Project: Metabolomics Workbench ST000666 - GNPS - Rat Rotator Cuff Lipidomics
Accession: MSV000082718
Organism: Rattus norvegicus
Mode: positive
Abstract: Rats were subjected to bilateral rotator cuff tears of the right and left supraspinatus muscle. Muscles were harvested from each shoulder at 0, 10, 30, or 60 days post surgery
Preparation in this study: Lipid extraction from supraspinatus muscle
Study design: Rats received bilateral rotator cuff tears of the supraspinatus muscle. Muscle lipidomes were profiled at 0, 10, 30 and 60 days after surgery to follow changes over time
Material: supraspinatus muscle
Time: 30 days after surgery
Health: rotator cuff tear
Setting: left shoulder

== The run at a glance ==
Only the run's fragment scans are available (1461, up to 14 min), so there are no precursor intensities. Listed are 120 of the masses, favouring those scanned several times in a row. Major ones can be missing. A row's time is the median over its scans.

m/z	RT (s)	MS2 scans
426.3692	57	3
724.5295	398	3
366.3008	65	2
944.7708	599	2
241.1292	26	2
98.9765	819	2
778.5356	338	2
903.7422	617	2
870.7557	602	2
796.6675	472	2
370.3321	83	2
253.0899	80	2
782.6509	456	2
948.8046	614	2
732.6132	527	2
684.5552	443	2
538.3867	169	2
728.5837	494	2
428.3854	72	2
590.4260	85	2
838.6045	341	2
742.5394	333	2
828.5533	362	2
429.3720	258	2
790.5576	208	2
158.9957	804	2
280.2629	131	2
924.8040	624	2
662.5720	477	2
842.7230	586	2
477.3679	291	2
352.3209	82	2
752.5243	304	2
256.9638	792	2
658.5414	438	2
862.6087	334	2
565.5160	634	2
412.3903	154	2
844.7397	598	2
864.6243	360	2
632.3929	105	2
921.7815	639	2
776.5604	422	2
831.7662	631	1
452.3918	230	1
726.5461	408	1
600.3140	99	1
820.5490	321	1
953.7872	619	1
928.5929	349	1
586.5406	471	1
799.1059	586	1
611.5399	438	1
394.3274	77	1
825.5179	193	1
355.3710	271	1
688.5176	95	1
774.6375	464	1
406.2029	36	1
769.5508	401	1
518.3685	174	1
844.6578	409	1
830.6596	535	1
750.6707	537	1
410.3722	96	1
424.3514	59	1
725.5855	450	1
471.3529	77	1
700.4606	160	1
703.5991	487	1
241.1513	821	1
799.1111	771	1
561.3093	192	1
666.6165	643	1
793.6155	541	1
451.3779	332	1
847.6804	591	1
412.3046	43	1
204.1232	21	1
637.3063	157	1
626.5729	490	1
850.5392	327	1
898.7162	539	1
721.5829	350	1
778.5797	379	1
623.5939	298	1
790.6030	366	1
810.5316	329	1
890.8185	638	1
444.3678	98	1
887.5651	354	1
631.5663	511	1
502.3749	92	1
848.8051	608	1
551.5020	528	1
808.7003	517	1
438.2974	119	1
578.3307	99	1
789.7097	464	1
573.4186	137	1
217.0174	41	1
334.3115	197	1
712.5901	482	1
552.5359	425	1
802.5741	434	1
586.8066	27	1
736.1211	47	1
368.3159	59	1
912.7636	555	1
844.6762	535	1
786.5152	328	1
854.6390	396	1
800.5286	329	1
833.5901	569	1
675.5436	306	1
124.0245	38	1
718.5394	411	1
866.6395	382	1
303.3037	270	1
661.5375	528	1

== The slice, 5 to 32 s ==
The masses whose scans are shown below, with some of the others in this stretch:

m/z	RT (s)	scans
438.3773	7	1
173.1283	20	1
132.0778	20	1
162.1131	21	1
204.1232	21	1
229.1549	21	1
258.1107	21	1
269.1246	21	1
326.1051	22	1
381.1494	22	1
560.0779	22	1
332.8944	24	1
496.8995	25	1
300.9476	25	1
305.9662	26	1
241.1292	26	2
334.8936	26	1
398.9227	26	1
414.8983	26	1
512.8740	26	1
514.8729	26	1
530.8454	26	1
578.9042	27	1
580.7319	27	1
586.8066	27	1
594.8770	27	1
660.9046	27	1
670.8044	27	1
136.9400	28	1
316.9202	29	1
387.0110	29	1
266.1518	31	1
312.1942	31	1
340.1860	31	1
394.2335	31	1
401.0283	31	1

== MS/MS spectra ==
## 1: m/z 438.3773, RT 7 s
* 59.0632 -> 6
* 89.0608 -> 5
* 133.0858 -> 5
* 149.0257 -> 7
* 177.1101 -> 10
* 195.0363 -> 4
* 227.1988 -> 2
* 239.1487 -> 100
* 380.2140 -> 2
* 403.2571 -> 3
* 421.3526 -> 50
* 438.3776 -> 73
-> Likely formula C23H48O6 ([M+NH4]+, ion C23H52NO6+). Estimated probability 0.97. Class: Organooxygen compounds.
Annotated peaks: 438.3776 precursor; 421.3526 C23H49O6+ loss of NH3; 239.1487 C10H23O6+
Ranked candidates for C23H48O6 [M+NH4]+: 2-[2-[2-[2-(2-tridecoxyethoxy)ethoxy]ethoxy]ethoxy]ethanol, CCCCCCCCCCCCCOCCOCCOCCOCCOCCO: 0.13; CCCCCCCCCCCC(C)OCCOCCOCCOCCOCCO (in silico): 0.05; none of these: 0.82

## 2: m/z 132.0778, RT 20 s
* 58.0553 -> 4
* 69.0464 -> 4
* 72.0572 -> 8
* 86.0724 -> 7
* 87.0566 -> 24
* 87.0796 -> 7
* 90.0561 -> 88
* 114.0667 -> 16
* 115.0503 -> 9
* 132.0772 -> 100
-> Neutral losses: NH3 to 115.0503, H2O to 114.0667, CH3NO to 87.0566. Small ions: 115.0503 C4H7N2O2+.

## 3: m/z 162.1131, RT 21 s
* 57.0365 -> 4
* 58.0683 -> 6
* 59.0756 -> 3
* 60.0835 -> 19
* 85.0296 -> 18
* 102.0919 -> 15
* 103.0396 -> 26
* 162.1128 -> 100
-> Ion formula C7H16NO3+; adduct and structure open. A better scan would help confirm this.

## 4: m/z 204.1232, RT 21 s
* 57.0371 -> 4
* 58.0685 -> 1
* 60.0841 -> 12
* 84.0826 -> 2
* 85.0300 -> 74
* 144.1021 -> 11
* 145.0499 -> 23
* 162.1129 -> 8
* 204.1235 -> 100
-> Ion formula C9H18NO4+; adduct and structure open. A better scan would help confirm this.

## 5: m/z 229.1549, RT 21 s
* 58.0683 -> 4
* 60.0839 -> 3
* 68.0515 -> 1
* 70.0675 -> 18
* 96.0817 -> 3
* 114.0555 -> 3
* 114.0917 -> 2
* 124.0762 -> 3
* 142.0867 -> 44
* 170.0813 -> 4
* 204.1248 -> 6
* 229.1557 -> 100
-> [M]+ of C11H21N2O3; best candidate, uncertain: Tmap, CC(C(=O)N1CCCC1C(=O)[O-])[N+](C)(C)C. Estimated probability 0.69. Class: Carboxylic acids and derivatives.
Annotated peaks: 229.1557 precursor; 170.0813 C8H12NO3+ loss of C3H9N; 142.0867 C7H12NO2+ loss of C4H9NO; 124.0762 C7H10NO+; 114.0555 C5H8NO2+; 96.0817 C6H10N+
Ranked candidates for C11H20N2O3 [M]+: Tmap, CC(C(=O)N1CCCC1C(=O)[O-])[N+](C)(C)C: 0.69; none of these: 0.31

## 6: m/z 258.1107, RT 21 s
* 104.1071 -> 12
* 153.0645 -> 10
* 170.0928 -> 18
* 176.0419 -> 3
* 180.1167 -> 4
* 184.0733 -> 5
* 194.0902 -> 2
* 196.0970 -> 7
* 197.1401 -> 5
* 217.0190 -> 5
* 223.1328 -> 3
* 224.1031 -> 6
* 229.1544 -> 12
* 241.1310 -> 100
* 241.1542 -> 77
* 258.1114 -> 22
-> Ion formula C8H21NO6P+; adduct and structure open. A better scan would help confirm this. Some main peaks are unassigned, so the spectrum may be mixed.

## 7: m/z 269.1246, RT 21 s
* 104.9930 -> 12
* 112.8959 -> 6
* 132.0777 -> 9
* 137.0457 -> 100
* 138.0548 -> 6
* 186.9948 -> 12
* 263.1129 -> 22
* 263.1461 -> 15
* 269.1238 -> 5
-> Formula candidates: C11H17N4O4+, score 0.42.

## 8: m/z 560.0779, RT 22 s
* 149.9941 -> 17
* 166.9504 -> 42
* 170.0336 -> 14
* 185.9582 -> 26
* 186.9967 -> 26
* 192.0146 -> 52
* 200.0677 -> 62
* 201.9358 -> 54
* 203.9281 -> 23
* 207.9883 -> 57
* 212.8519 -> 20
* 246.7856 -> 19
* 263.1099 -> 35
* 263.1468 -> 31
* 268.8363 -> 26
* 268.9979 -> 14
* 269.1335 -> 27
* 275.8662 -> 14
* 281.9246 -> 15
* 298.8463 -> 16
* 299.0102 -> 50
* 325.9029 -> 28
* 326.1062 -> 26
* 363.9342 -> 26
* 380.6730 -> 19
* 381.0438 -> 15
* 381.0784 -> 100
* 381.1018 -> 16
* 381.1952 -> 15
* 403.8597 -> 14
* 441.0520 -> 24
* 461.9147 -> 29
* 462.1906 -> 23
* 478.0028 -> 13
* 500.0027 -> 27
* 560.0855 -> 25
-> Tentative composition C15H24N5O14P2+. A better scan would help confirm this.

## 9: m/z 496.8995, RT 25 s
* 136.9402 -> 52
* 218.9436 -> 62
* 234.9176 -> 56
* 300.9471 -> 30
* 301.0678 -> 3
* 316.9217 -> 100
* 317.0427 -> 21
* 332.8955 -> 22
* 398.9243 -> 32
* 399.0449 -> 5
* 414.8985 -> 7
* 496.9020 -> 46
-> Reads as inorganic or metal-containing ion. Estimated probability 0.80.

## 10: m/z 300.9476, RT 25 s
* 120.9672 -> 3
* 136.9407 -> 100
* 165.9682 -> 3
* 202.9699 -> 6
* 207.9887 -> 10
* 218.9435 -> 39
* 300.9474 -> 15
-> Reads as inorganic or metal-containing ion. Estimated probability 0.80.

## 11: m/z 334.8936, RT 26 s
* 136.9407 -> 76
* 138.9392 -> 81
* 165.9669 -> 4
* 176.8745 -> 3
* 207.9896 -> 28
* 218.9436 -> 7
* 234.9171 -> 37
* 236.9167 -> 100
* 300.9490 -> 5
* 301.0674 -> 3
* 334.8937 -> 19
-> Reads as inorganic or metal-containing ion. Estimated probability 0.80.

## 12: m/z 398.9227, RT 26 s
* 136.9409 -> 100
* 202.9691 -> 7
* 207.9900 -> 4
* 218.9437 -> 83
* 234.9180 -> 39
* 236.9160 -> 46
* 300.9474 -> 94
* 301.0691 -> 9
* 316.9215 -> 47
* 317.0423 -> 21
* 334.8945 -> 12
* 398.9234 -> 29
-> Reads as inorganic or metal-containing ion. Estimated probability 0.80.

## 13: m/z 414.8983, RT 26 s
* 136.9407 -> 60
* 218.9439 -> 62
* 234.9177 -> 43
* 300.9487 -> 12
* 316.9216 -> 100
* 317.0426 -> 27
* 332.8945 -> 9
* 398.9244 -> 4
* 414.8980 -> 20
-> Reads as inorganic or metal-containing ion. Estimated probability 0.80.

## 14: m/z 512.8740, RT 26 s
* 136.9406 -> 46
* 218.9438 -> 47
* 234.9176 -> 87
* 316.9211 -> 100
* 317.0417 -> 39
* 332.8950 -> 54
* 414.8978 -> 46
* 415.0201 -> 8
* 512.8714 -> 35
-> Reads as inorganic or metal-containing ion. Estimated probability 0.80.

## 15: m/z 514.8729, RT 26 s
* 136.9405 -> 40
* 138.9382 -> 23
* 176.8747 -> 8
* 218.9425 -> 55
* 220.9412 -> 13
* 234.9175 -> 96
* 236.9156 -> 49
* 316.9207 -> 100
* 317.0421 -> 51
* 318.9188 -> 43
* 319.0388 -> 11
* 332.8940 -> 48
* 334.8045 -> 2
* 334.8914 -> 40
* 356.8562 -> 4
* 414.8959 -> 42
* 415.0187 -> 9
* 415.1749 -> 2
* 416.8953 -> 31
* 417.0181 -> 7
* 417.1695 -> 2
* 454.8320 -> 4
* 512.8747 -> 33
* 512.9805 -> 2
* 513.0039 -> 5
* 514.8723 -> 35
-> Reads as inorganic or metal-containing ion. Estimated probability 0.80.

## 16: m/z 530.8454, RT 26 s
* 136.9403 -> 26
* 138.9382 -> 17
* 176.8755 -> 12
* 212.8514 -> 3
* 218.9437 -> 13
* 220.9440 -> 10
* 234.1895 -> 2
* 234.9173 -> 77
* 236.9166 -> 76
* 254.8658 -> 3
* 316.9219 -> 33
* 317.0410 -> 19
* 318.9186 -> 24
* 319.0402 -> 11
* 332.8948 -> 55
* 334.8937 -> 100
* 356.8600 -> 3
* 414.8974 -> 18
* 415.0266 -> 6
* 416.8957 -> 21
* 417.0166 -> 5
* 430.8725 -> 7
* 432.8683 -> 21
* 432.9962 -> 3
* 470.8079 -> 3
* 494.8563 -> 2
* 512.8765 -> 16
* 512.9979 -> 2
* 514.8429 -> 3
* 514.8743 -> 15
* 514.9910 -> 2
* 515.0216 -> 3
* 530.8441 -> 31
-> Reads as inorganic or metal-containing ion. Estimated probability 0.80.

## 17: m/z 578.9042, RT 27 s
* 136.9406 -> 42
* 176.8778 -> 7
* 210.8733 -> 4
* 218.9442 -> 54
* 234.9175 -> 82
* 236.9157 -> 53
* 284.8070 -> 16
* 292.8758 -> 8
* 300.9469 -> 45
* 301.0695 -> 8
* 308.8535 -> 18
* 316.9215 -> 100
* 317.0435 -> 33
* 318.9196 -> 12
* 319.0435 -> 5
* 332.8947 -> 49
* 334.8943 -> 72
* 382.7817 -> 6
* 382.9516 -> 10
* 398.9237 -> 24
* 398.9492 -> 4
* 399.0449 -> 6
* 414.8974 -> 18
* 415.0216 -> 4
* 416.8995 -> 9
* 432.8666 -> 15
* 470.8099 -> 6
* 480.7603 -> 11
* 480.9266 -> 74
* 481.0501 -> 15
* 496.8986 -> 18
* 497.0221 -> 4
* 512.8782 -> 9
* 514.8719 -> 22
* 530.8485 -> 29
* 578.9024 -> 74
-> Reads as inorganic or metal-containing ion. Estimated probability 0.80.

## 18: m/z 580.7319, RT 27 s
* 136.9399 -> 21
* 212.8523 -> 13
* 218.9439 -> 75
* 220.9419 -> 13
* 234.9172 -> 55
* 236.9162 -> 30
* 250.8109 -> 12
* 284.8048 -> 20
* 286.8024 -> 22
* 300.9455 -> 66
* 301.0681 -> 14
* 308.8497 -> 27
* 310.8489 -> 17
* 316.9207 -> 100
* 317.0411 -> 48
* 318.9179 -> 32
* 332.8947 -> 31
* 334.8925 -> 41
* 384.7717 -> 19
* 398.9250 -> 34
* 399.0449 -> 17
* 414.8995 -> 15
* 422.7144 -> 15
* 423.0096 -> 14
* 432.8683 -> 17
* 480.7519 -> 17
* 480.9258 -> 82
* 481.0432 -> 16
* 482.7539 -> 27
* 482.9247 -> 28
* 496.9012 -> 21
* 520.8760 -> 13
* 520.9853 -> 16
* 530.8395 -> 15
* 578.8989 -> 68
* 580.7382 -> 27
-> Reads as inorganic or metal-containing ion. Estimated probability 0.80.

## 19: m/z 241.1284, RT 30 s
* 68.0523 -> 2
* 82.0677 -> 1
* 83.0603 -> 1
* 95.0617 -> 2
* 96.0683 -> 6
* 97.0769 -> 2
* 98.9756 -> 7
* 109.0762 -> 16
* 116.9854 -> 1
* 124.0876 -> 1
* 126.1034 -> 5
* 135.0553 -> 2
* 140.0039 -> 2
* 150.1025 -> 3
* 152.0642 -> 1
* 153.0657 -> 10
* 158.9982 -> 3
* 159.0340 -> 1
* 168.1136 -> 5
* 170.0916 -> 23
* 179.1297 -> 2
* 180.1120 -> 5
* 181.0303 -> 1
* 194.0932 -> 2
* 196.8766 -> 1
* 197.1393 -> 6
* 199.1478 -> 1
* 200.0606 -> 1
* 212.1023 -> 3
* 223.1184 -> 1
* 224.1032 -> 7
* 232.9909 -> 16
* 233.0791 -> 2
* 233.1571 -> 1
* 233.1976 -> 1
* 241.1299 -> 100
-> Anserine, Cn1cncc1CC(NC(=O)CCN)C(=O)O; C10H16N4O3, [M+H]+. No standard was run. Estimated probability 0.91. Class: Peptidomimetics.
Annotated peaks: 241.1299 precursor; 224.1032 C10H14N3O3+ loss of NH3; 212.1023 C9H14N3O3+ loss of CH3N; 197.1393 C9H17N4O+ loss of CO2; 194.0932 C9H12N3O2+ loss of CH5NO; 179.1297 C9H15N4+ loss of CH2O3; 170.0916 C7H12N3O2+ from *NC(Cc1cncn1C)C(=O)O; 168.1136 C8H14N3O+ loss of C2H3NO2; 153.0657 C7H9N2O2+ from *C(Cc1cncn1C)C(=O)O; 150.1025 C8H12N3+ loss of C2H5NO3; 135.0553 C7H7N2O+; 126.1034 C6H12N3+; 124.0876 C6H10N3+; 109.0762 C6H9N2+; 97.0769 C5H9N2+ from *Cc1cncn1C
Ranked candidates for C10H16N4O3 [M+H]+: Anserine, Cn1cncc1CC(NC(=O)CCN)C(=O)O: 0.91; none of these: 0.09

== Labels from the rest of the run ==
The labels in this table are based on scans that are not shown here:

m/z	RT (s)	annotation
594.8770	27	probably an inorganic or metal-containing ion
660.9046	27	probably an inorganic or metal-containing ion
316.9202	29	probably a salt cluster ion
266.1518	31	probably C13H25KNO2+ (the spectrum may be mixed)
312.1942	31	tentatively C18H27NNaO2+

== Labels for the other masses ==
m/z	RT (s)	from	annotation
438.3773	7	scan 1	probably C23H48O6 [M+NH4]+
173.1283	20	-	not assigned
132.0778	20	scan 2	not assigned
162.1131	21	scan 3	probably C7H16NO3+
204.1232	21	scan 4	probably C9H18NO4+
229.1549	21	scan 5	tentatively Tmap, C11H21N2O3 [M]+
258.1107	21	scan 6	probably C8H21NO6P+ (the spectrum may be mixed)
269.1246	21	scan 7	not assigned
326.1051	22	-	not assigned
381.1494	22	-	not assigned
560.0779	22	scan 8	tentatively C15H24N5O14P2+
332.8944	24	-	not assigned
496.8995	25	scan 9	probably an inorganic or metal-containing ion
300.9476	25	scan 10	probably an inorganic or metal-containing ion
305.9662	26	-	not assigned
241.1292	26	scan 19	Anserine, C10H16N4O3 [M+H]+
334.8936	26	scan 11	probably an inorganic or metal-containing ion
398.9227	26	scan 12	probably an inorganic or metal-containing ion
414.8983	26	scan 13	probably an inorganic or metal-containing ion
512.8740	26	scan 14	probably an inorganic or metal-containing ion
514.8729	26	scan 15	probably an inorganic or metal-containing ion
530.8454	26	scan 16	probably an inorganic or metal-containing ion
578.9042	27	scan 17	probably an inorganic or metal-containing ion
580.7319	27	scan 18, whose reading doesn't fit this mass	not assigned
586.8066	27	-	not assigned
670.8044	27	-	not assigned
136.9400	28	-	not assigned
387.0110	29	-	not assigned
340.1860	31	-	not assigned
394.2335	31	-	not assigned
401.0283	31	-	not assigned